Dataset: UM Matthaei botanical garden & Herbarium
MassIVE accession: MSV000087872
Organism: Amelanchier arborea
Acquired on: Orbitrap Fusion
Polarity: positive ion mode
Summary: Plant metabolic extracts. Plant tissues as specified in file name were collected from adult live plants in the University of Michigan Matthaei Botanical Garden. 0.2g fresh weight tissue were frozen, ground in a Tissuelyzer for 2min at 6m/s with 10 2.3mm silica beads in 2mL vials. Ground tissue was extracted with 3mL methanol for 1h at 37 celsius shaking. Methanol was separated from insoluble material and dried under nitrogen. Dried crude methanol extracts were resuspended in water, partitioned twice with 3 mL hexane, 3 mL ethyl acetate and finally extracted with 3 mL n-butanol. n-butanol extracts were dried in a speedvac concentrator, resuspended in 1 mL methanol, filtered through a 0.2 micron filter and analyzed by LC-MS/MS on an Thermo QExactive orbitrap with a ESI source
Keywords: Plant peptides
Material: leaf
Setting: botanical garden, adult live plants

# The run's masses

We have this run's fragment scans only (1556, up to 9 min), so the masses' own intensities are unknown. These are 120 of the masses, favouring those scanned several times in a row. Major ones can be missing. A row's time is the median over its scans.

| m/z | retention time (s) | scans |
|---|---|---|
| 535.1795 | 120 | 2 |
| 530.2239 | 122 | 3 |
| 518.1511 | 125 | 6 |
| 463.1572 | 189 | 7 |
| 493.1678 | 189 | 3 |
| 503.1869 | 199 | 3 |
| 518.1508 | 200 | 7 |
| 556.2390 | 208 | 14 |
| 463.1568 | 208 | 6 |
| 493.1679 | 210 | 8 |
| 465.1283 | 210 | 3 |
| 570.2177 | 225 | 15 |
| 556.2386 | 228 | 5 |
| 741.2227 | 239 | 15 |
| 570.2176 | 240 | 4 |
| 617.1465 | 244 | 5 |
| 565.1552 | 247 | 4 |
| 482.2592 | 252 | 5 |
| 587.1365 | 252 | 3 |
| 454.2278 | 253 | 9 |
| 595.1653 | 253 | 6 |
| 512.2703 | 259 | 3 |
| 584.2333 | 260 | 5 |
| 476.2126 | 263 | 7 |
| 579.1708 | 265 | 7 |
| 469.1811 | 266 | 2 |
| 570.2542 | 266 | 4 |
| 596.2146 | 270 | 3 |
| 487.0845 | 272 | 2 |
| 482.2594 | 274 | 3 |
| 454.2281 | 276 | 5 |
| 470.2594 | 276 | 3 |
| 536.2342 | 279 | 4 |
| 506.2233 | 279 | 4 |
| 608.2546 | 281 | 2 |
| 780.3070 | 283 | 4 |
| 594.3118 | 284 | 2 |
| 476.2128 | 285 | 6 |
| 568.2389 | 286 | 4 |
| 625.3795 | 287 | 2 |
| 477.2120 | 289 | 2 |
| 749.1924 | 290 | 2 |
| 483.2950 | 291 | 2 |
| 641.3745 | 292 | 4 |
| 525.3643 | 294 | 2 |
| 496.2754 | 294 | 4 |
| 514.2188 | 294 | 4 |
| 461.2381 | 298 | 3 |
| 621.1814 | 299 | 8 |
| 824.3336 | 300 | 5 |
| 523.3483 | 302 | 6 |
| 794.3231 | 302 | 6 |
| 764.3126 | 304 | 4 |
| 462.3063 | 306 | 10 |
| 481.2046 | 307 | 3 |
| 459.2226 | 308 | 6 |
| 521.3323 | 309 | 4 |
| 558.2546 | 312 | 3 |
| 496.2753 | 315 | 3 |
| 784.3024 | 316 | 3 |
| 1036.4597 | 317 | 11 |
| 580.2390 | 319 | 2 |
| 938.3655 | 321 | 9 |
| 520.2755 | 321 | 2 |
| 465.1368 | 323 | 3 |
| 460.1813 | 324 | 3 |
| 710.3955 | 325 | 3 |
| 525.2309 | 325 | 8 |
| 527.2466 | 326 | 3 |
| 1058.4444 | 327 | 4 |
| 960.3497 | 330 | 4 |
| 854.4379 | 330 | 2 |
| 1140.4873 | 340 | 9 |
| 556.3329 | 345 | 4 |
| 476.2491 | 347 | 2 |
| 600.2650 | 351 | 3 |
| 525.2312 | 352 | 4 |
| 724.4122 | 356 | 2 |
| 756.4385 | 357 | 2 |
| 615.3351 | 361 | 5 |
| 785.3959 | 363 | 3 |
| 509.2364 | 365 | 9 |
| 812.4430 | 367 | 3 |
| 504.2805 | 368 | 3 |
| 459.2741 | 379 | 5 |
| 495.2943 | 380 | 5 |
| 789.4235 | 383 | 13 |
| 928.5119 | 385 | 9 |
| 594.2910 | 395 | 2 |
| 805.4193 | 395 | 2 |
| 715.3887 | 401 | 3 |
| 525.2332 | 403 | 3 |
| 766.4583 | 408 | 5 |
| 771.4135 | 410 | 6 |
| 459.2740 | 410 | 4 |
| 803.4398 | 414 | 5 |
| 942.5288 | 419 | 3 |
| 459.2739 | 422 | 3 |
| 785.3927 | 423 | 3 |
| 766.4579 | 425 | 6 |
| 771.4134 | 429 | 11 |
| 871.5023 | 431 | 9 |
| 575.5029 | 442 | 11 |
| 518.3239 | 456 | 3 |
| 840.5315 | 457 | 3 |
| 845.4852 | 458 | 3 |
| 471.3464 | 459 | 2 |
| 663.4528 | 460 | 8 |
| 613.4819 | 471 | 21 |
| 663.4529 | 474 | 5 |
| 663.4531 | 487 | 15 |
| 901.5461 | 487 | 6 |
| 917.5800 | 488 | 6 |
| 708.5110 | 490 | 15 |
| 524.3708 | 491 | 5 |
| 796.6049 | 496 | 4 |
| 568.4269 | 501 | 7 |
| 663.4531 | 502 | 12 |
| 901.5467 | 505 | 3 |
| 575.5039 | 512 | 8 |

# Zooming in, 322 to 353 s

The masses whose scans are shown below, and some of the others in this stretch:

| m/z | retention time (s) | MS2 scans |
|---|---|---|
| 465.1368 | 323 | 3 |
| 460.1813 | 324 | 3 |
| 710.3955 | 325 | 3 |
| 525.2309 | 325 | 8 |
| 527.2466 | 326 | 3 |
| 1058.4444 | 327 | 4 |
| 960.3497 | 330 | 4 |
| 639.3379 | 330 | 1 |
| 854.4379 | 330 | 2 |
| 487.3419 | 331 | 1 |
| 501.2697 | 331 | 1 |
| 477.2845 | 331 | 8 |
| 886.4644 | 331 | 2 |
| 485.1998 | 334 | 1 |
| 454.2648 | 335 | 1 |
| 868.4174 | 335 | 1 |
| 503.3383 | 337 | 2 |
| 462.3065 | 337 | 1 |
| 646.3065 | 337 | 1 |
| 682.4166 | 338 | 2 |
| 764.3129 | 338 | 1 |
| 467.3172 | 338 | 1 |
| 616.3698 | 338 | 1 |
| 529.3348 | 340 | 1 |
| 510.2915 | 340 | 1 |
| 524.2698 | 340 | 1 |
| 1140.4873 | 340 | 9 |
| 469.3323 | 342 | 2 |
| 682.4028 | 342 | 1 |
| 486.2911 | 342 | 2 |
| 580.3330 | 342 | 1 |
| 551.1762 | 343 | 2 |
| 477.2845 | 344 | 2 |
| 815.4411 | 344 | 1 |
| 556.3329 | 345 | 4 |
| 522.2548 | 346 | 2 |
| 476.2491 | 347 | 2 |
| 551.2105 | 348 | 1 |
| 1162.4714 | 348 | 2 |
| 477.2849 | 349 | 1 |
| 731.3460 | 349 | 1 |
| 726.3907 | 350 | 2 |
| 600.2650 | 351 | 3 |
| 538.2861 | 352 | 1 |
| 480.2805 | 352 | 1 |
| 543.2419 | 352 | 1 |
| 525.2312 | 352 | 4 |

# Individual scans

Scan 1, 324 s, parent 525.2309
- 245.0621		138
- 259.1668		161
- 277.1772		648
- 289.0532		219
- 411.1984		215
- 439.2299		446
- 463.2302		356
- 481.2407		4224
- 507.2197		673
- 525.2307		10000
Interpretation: Likely formula C24H38O11 ([M+Na]+, ion C24H38NaO11+). Estimated probability 0.90.
Peaks: 277.1772 C15H26NaO3+ | 289.0532 C9H14NaO9+ | 411.1984 C19H32NaO8+ | 439.2299 C21H36NaO8+ | 463.2302 C23H36NaO8+ | 481.2407 C23H38NaO9+ | 507.2197 C24H36NaO10+ | 525.2307 C24H38NaO11+ (precursor)

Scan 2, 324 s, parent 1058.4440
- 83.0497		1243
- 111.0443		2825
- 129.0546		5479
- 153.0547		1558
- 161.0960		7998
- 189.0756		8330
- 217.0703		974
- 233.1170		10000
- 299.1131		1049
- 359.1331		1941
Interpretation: Composition C47H73NNaO24+; not identified further. This ion alone may not settle the call. Estimated probability 0.91.
Peaks: 83.0497 C5H7O+ | 111.0443 C6H7O2+ | 129.0546 C6H9O3+ | 153.0547 C8H9O3+ | 161.0960 C11H13O+ | 189.0756 C8H13O5+ | 217.0703 C9H13O6+ | 233.1170 C14H17O3+ | 299.1131 C14H19O7+ | 359.1331 C16H23O9+

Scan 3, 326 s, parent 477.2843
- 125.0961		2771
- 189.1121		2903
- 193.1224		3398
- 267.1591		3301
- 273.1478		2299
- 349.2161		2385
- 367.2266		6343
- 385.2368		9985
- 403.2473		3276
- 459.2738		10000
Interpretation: Composition C27H41O7+; not identified further. Estimated probability 0.99.
Peaks: 125.0961 C8H13O+ | 189.1121 C9H17O4+ | 193.1224 C12H17O2+ | 267.1591 C15H23O4+ | 273.1478 C17H21O3+ | 349.2161 C24H29O2+ | 367.2266 C24H31O3+ | 385.2368 C24H33O4+ | 403.2473 C24H35O5+ | 459.2738 C27H39O6+

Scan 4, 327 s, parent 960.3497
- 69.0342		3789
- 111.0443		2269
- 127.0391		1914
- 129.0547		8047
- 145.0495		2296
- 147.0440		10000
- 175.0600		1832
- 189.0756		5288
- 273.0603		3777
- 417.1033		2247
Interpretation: Tentative composition C44H59NNaO21+. This ion alone may not settle the call. Estimated probability 0.84.
Peaks: 69.0342 C4H5O+ | 111.0443 C6H7O2+ | 127.0391 C6H7O3+ | 129.0547 C6H9O3+ | 145.0495 C6H9O4+ | 147.0440 C9H7O2+ | 175.0600 C7H11O5+ | 189.0756 C8H13O5+ | 273.0603 C11H13O8+ | 417.1033 C17H21O12+

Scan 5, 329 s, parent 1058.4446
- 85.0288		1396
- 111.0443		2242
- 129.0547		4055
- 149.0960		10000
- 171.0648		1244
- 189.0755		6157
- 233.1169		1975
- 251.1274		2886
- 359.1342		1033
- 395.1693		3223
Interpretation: Composition C47H73NNaO24+; not identified further. This ion alone may not settle the call. Estimated probability 0.92.
Peaks: 85.0288 C4H5O2+ | 111.0443 C6H7O2+ | 129.0547 C6H9O3+ | 149.0960 C10H13O+ | 171.0648 C8H11O4+ | 189.0755 C8H13O5+ | 233.1169 C14H17O3+ | 251.1274 C14H19O4+ | 359.1342 C16H23O9+ | 395.1693 C20H27O8+

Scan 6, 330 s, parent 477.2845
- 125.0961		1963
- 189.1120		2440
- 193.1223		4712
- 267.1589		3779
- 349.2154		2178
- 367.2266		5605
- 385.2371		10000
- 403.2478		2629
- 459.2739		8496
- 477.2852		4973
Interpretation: Composition C27H41O7+; not identified further. Estimated probability 0.99.
Peaks: 125.0961 C8H13O+ | 189.1120 C9H17O4+ | 193.1223 C12H17O2+ | 267.1589 C15H23O4+ | 349.2154 C24H29O2+ | 367.2266 C24H31O3+ | 385.2371 C24H33O4+ | 403.2478 C24H35O5+ | 459.2739 C27H39O6+ | 477.2852 C27H41O7+ (precursor)

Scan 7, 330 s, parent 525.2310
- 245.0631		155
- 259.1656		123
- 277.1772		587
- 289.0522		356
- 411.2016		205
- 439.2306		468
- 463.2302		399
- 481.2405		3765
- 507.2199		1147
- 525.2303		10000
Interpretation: Likely formula C24H38O11 ([M+Na]+, ion C24H38NaO11+). Estimated probability 0.90.
Peaks: 245.0631 C8H14NaO7+ | 277.1772 C15H26NaO3+ | 289.0522 C9H14NaO9+ | 411.2016 C21H31O8+ | 439.2306 C21H36NaO8+ | 463.2302 C23H36NaO8+ | 481.2405 C23H38NaO9+ | 507.2199 C24H36NaO10+ | 525.2303 C24H38NaO11+ (precursor)

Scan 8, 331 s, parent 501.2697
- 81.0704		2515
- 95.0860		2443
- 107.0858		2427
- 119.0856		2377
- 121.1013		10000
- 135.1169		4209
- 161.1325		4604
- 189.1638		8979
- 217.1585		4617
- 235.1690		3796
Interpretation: Composition C26H37N4O6+; not identified further. This ion alone may not settle the call. Estimated probability 0.91.
Peaks: 81.0704 C6H9+ | 95.0860 C7H11+ | 107.0858 C8H11+ | 119.0856 C9H11+ | 121.1013 C9H13+ | 135.1169 C10H15+ | 161.1325 C12H17+ | 189.1638 C14H21+ | 217.1585 C15H21O+ | 235.1690 C15H23O2+

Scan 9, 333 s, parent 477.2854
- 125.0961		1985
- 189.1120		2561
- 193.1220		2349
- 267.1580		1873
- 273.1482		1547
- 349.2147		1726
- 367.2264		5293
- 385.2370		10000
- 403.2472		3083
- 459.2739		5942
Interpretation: Composition C27H41O7+; not identified further. Estimated probability 0.99.
Peaks: 125.0961 C8H13O+ | 189.1120 C9H17O4+ | 193.1220 C12H17O2+ | 273.1482 C17H21O3+ | 367.2264 C24H31O3+ | 385.2370 C24H33O4+ | 403.2472 C24H35O5+ | 459.2739 C27H39O6+

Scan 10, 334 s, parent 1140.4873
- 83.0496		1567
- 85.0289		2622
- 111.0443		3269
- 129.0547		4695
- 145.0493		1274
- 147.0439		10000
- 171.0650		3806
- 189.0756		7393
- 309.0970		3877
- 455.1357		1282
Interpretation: Low-mass fragments fit 129.0547 C6H9O3+, 111.0443 C6H7O2+, 85.0289 C4H5O2+, 83.0496 C5H7O+.

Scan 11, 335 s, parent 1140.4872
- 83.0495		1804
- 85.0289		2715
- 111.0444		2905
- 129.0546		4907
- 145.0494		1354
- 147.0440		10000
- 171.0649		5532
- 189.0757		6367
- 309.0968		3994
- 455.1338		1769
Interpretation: Low-mass fragments fit 129.0546 C6H9O3+, 111.0444 C6H7O2+, 85.0289 C4H5O2+, 83.0495 C5H7O+.

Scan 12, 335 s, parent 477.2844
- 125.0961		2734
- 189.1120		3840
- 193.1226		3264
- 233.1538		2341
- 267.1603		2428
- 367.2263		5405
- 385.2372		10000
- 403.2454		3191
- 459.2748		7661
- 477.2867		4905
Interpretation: Composition C27H41O7+; not identified further. Estimated probability 0.99.
Peaks: 125.0961 C8H13O+ | 189.1120 C9H17O4+ | 193.1226 C12H17O2+ | 233.1538 C15H21O2+ | 367.2263 C24H31O3+ | 385.2372 C24H33O4+ | 459.2748 C27H39O6+ | 477.2867 C27H41O7+ (precursor)

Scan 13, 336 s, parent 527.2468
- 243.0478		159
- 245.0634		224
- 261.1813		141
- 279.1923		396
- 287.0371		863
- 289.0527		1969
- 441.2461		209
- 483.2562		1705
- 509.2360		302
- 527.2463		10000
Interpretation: Likely formula C24H40O11 ([M+Na]+, ion C24H40NaO11+). Estimated probability 0.88.
Peaks: 243.0478 C8H12NaO7+ | 245.0634 C8H14NaO7+ | 279.1923 C15H28NaO3+ | 287.0371 C9H12NaO9+ | 289.0527 C9H14NaO9+ | 441.2461 C21H38NaO8+ | 483.2562 C23H40NaO9+ | 509.2360 C24H38NaO10+ | 527.2463 C24H40NaO11+ (precursor)

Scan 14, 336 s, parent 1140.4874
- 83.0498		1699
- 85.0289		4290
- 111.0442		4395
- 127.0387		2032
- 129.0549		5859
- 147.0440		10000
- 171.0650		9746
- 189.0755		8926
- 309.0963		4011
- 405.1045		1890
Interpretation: Low-mass fragments fit 129.0549 C6H9O3+, 127.0387 C6H7O3+, 111.0442 C6H7O2+, 85.0289 C4H5O2+.

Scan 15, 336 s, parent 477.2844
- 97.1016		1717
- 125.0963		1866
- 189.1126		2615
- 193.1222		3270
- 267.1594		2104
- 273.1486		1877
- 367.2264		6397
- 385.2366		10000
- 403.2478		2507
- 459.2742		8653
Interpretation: Composition C27H41O7+; not identified further. Estimated probability 0.99.
Peaks: 97.1016 C7H13+ | 125.0963 C8H13O+ | 189.1126 C9H17O4+ | 193.1222 C12H17O2+ | 267.1594 C15H23O4+ | 273.1486 C17H21O3+ | 367.2264 C24H31O3+ | 385.2366 C24H33O4+ | 403.2478 C24H35O5+ | 459.2742 C27H39O6+

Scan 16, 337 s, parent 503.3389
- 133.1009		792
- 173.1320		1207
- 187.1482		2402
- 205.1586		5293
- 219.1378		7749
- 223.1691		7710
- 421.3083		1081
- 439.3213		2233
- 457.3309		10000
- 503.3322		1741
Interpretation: Composition C30H47O6+; not identified further. Estimated probability 0.93.
Peaks: 133.1009 C10H13+ | 173.1320 C13H17+ | 187.1482 C14H19+ | 205.1586 C14H21O+ | 219.1378 C14H19O2+ | 223.1691 C14H23O2+ | 439.3213 C29H43O3+ | 457.3309 C29H45O4+ | 503.3322 C30H47O6+ (precursor)

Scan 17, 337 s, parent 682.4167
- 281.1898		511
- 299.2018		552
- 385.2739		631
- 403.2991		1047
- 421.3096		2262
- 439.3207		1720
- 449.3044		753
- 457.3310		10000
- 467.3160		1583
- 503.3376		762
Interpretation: [M+NH4]+ of C36H56O11; a weak lead is Ilexsaponin A1, CC1CCC2(C(=O)OC3OC(CO)C(O)C(O)C3O)CCC3(C)C(=CCC4C5(C)CCC(O)C(C)(C(=O)O)C5CCC43C)C2C1(C)O or something close to it. Estimated probability 0.57.
Peaks: 281.1898 C20H25O+ | 385.2739 C25H37O3+ | 439.3207 C29H43O3+ | 457.3310 C29H45O4+ | 503.3376 C30H47O6+

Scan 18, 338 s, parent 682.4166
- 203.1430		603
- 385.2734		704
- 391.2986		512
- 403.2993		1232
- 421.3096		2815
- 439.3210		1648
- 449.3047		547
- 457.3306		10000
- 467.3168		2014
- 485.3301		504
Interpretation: [M+NH4]+ of C36H56O11; a weak lead is Ilexsaponin A1, CC1CCC2(C(=O)OC3OC(CO)C(O)C(O)C3O)CCC3(C)C(=CCC4C5(C)CCC(O)C(C)(C(=O)O)C5CCC43C)C2C1(C)O or something close to it. Estimated probability 0.57.
Peaks: 203.1430 C14H19O+ | 385.2734 C25H37O3+ | 439.3210 C29H43O3+ | 457.3306 C29H45O4+

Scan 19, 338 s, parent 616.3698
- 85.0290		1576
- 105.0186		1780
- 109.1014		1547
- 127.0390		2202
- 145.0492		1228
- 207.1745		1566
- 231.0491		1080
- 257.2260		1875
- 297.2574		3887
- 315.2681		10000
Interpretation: Tentative composition C31H54NO11+. Estimated probability 0.87.
Peaks: 85.0290 C4H5O2+ | 105.0186 C3H5O4+ | 109.1014 C8H13+ | 127.0390 C6H7O3+ | 145.0492 C6H9O4+ | 207.1745 C14H23O+ | 231.0491 C9H11O7+ | 257.2260 C19H29+ | 297.2574 C22H33+ | 315.2681 C22H35O+

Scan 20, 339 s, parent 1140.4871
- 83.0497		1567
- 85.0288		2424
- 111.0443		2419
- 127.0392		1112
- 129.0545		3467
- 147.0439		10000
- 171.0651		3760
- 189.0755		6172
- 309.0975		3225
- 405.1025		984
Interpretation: Low-mass fragments fit 129.0545 C6H9O3+, 127.0392 C6H7O3+, 111.0443 C6H7O2+, 85.0288 C4H5O2+, 83.0497 C5H7O+.

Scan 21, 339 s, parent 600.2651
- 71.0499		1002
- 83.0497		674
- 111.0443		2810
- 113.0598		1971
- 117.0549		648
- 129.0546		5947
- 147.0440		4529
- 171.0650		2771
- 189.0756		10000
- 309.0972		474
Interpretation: Likely formula C28H38O13 ([M+NH4]+, ion C28H42NO13+). Estimated probability 0.98.
Peaks: 71.0499 C4H7O+ | 83.0497 C5H7O+ | 111.0443 C6H7O2+ | 113.0598 C6H9O2+ | 117.0549 C5H9O3+ | 129.0546 C6H9O3+ | 147.0440 C9H7O2+ | 171.0650 C8H11O4+ | 189.0756 C8H13O5+ | 309.0972 C15H17O7+

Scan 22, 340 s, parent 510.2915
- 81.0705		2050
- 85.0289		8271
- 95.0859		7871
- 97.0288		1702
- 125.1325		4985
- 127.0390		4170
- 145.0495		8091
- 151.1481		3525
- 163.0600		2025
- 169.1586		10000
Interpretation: Likely formula C23H40O11 ([M+NH4]+, ion C23H44NO11+). Estimated probability 0.94.
Peaks: 81.0705 C6H9+ | 85.0289 C4H5O2+ | 95.0859 C7H11+ | 97.0288 C5H5O2+ | 125.1325 C9H17+ | 127.0390 C6H7O3+ | 145.0495 C6H9O4+ | 151.1481 C11H19+ | 163.0600 C6H11O5+ | 169.1586 C11H21O+

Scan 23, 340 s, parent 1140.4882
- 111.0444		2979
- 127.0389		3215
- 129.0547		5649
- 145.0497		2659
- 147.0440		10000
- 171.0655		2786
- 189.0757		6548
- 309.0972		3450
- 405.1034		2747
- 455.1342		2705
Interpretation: Low-mass fragments fit 171.0655 C8H11O4+, 145.0497 C6H9O4+, 129.0547 C6H9O3+, 127.0389 C6H7O3+, 111.0444 C6H7O2+.

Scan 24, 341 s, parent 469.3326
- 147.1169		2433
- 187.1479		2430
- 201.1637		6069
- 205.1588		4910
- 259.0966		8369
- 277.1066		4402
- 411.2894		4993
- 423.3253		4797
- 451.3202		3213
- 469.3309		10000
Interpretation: Composition C30H45O4+; not identified further. Estimated probability 1.00. Class: Prenol lipids.
Peaks: 147.1169 C11H15+ | 187.1479 C14H19+ | 201.1637 C15H21+ | 205.1588 C14H21O+ | 259.0966 C15H15O4+ | 411.2894 C27H39O3+ | 423.3253 C29H43O2+ | 451.3202 C30H43O3+ | 469.3309 C30H45O4+ (precursor)

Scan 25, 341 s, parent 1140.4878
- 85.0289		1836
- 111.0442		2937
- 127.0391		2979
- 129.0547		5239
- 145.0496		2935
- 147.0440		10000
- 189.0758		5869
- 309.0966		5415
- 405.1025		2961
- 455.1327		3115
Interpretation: Low-mass fragments fit 145.0496 C6H9O4+, 129.0547 C6H9O3+, 127.0391 C6H7O3+, 111.0442 C6H7O2+, 85.0289 C4H5O2+.

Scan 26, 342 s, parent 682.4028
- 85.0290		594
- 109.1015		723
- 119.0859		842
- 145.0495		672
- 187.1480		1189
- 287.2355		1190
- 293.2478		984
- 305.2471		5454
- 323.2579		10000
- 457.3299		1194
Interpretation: Likely formula C32H56O14 ([M+NH4]+, ion C32H60NO14+). Estimated probability 0.92.
Peaks: 85.0290 C4H5O2+ | 109.1015 C8H13+ | 119.0859 C9H11+ | 145.0495 C6H9O4+ | 187.1480 C14H19+ | 293.2478 C19H33O2+ | 305.2471 C20H33O2+ | 323.2579 C20H35O3+ | 457.3299 C29H45O4+

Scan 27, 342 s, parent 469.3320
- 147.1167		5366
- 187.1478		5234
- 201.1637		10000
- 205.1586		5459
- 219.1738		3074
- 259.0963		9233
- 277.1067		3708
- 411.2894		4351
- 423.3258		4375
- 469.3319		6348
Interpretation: Composition C30H45O4+; not identified further. Estimated probability 1.00.
Peaks: 147.1167 C11H15+ | 187.1478 C14H19+ | 201.1637 C15H21+ | 205.1586 C14H21O+ | 219.1738 C15H23O+ | 259.0963 C15H15O4+ | 411.2894 C27H39O3+ | 423.3258 C29H43O2+ | 469.3319 C30H45O4+ (precursor)

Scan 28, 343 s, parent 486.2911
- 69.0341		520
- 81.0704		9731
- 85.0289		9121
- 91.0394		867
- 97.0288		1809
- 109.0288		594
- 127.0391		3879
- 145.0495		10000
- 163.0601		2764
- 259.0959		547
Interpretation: [M+NH4]+ of C21H40O11; a weak lead is CCCCCCCCCOC1OC(CO)C(OC2OC(CO)C(O)C(O)C2O)C(O)C1O or something close to it. Estimated probability 0.51. Class: Fatty Acyls.
Ranked candidates for C21H40O11 [M+NH4]+: CCCCCCCCCOC1OC(CO)C(OC2OC(CO)C(O)C(O)C2O)C(O)C1O: 0.14 | not listed: 0.86
Peaks: 69.0341 C4H5O+ | 81.0704 C6H9+ | 85.0289 C4H5O2+ | 91.0394 C3H7O3+ | 97.0288 C5H5O2+ | 109.0288 C6H5O2+ | 127.0391 C6H7O3+ | 145.0495 C6H9O4+ | 163.0601 C6H11O5+ | 259.0959 C15H15O4+

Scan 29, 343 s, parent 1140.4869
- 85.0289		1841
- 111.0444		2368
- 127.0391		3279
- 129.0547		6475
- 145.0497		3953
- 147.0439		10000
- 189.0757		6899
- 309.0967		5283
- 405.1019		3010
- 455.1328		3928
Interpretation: Low-mass fragments fit 145.0497 C6H9O4+, 129.0547 C6H9O3+, 127.0391 C6H7O3+, 111.0444 C6H7O2+, 85.0289 C4H5O2+.

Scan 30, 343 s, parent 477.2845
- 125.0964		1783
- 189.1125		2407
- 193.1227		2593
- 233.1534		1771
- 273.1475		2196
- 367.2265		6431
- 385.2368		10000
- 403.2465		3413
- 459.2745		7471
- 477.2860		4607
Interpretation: Composition C27H41O7+; not identified further. Estimated probability 0.99.
Peaks: 125.0964 C8H13O+ | 189.1125 C9H17O4+ | 193.1227 C12H17O2+ | 233.1534 C15H21O2+ | 367.2265 C24H31O3+ | 385.2368 C24H33O4+ | 459.2745 C27H39O6+ | 477.2860 C27H41O7+ (precursor)

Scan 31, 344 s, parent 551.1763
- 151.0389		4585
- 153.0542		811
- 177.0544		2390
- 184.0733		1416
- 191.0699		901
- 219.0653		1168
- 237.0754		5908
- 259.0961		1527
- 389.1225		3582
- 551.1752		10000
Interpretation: Composition C26H31O13+; not identified further. Estimated probability 0.97.
Peaks: 151.0389 C8H7O3+ | 153.0542 C8H9O3+ | 177.0544 C10H9O3+ | 191.0699 C11H11O3+ | 219.0653 C12H11O4+ | 237.0754 C12H13O5+ | 259.0961 C15H15O4+ | 389.1225 C20H21O8+ | 551.1752 C26H31O13+ (precursor)

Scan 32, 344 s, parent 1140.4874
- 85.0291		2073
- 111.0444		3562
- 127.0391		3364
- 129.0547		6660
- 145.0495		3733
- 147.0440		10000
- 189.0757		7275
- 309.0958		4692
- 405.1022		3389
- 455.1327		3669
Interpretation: Low-mass fragments fit 145.0495 C6H9O4+, 129.0547 C6H9O3+, 127.0391 C6H7O3+, 111.0444 C6H7O2+.

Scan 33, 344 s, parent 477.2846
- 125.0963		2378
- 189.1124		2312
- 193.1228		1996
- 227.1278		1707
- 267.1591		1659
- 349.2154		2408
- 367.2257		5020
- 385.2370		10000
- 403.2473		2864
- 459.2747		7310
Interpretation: Composition C27H41O7+; not identified further. Estimated probability 0.99.
Peaks: 125.0963 C8H13O+ | 189.1124 C9H17O4+ | 193.1228 C12H17O2+ | 227.1278 C12H19O4+ | 267.1591 C15H23O4+ | 349.2154 C24H29O2+ | 367.2257 C24H31O3+ | 385.2370 C24H33O4+ | 403.2473 C24H35O5+ | 459.2747 C27H39O6+

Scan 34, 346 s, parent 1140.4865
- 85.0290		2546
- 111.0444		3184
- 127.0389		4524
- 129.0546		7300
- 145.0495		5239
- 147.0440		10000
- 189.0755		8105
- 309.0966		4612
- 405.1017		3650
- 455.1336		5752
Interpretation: Low-mass fragments fit 145.0495 C6H9O4+, 129.0546 C6H9O3+, 127.0389 C6H7O3+, 111.0444 C6H7O2+, 85.0290 C4H5O2+.

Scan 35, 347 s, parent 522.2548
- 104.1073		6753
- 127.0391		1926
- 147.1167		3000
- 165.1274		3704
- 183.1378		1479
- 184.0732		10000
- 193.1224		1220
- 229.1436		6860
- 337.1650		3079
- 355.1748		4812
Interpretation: Low-mass fragments fit 165.1274 C11H17O+, 147.1167 C11H15+, 127.0391 C6H7O3+, 104.1073 C5H14NO+.

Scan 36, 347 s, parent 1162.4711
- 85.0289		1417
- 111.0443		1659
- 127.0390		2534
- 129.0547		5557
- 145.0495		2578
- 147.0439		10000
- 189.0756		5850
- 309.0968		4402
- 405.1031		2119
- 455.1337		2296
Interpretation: Low-mass fragments fit 145.0495 C6H9O4+, 129.0547 C6H9O3+, 127.0390 C6H7O3+, 111.0443 C6H7O2+, 85.0289 C4H5O2+.

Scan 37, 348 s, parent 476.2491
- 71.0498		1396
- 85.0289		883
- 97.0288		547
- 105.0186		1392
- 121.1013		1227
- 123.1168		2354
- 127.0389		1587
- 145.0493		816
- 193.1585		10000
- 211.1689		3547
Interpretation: Likely formula C22H34O10 ([M+NH4]+, ion C22H38NO10+). Estimated probability 0.99.
Ranked candidates for C22H34O10 [M+NH4]+: CC1=CC(=O)CC(C)(C)C1CCC(C)OC1OC(COC(=O)CC(=O)O)C(O)C(O)C1O: 0.30 | not listed: 0.70
Peaks: 71.0498 C4H7O+ | 85.0289 C4H5O2+ | 97.0288 C5H5O2+ | 105.0186 C3H5O4+ | 121.1013 C9H13+ | 123.1168 C9H15+ | 127.0389 C6H7O3+ | 145.0493 C6H9O4+ | 193.1585 C13H21O+ | 211.1689 C13H23O2+

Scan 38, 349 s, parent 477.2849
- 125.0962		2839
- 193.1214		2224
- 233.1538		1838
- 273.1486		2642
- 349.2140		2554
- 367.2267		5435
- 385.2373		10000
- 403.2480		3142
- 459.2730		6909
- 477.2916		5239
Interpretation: Low-mass fragments fit 125.0962 C8H13O+.

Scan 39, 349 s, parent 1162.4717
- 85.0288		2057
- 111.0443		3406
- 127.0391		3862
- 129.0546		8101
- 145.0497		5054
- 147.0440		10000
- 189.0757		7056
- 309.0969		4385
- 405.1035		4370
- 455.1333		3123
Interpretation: Low-mass fragments fit 145.0497 C6H9O4+, 129.0546 C6H9O3+, 127.0391 C6H7O3+, 111.0443 C6H7O2+, 85.0288 C4H5O2+.

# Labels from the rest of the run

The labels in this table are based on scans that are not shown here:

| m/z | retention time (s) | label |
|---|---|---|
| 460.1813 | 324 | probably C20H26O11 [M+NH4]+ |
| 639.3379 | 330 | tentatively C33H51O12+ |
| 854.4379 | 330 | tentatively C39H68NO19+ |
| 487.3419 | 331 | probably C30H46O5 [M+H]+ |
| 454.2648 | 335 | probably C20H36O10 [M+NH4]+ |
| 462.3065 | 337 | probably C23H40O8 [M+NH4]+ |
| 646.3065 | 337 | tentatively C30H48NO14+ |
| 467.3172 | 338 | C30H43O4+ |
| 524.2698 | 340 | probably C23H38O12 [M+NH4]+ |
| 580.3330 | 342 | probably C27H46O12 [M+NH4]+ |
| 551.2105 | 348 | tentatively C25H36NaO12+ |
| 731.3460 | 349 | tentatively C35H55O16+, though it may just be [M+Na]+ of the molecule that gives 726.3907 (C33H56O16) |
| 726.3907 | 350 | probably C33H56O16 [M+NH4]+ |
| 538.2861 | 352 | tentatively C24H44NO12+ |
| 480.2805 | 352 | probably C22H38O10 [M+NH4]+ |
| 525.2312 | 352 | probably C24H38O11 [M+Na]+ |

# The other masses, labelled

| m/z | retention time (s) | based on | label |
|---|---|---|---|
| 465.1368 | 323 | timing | probably [M+Na]+ of the molecule that gives 460.1813 (C20H26O11) |
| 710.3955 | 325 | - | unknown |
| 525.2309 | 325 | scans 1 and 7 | probably C24H38O11 [M+Na]+ |
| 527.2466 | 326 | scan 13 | probably C24H40O11 [M+Na]+ |
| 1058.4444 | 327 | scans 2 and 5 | probably C47H73NNaO24+ |
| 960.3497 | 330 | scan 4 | tentatively C44H59NNaO21+ |
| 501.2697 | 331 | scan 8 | probably C26H37N4O6+ |
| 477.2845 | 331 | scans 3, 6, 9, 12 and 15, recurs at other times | C27H41O7+ (perhaps background, or a peak's tail) |
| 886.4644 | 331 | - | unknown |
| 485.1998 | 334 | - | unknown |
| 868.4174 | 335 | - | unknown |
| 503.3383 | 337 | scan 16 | C30H47O6+ |
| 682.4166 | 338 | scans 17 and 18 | tentatively Ilexsaponin A1 or an isomer, C36H56O11 [M+NH4]+ |
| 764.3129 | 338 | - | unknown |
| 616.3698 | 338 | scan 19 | tentatively C31H54NO11+ |
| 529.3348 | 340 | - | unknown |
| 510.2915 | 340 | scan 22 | probably C23H40O11 [M+NH4]+ |
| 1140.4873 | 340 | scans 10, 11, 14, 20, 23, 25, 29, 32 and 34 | unknown |
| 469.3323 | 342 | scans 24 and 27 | C30H45O4+ |
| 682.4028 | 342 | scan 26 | probably C32H56O14 [M+NH4]+ |
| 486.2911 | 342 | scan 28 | tentatively CCCCCCCCCOC1OC(CO)C(OC2OC(CO)C(O)C(O)C2O)C(O)C1O or an isomer, C21H40O11 [M+NH4]+ |
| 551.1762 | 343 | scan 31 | C26H31O13+ |
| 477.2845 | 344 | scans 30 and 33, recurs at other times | C27H41O7+ (perhaps background, or a peak's tail) |
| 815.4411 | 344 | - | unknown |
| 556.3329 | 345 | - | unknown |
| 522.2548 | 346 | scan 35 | unknown |
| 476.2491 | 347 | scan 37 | probably C22H34O10 [M+NH4]+ |
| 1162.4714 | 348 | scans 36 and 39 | unknown |
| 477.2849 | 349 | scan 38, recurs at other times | unknown (perhaps background, or a peak's tail) |
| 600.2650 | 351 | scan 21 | probably C28H38O13 [M+NH4]+ |
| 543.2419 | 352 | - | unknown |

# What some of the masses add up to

- At 324 s, 2 masses probably come from one molecule, C20H26O11: 460.1813 [M+NH4]+ and 465.1368 [M+Na]+.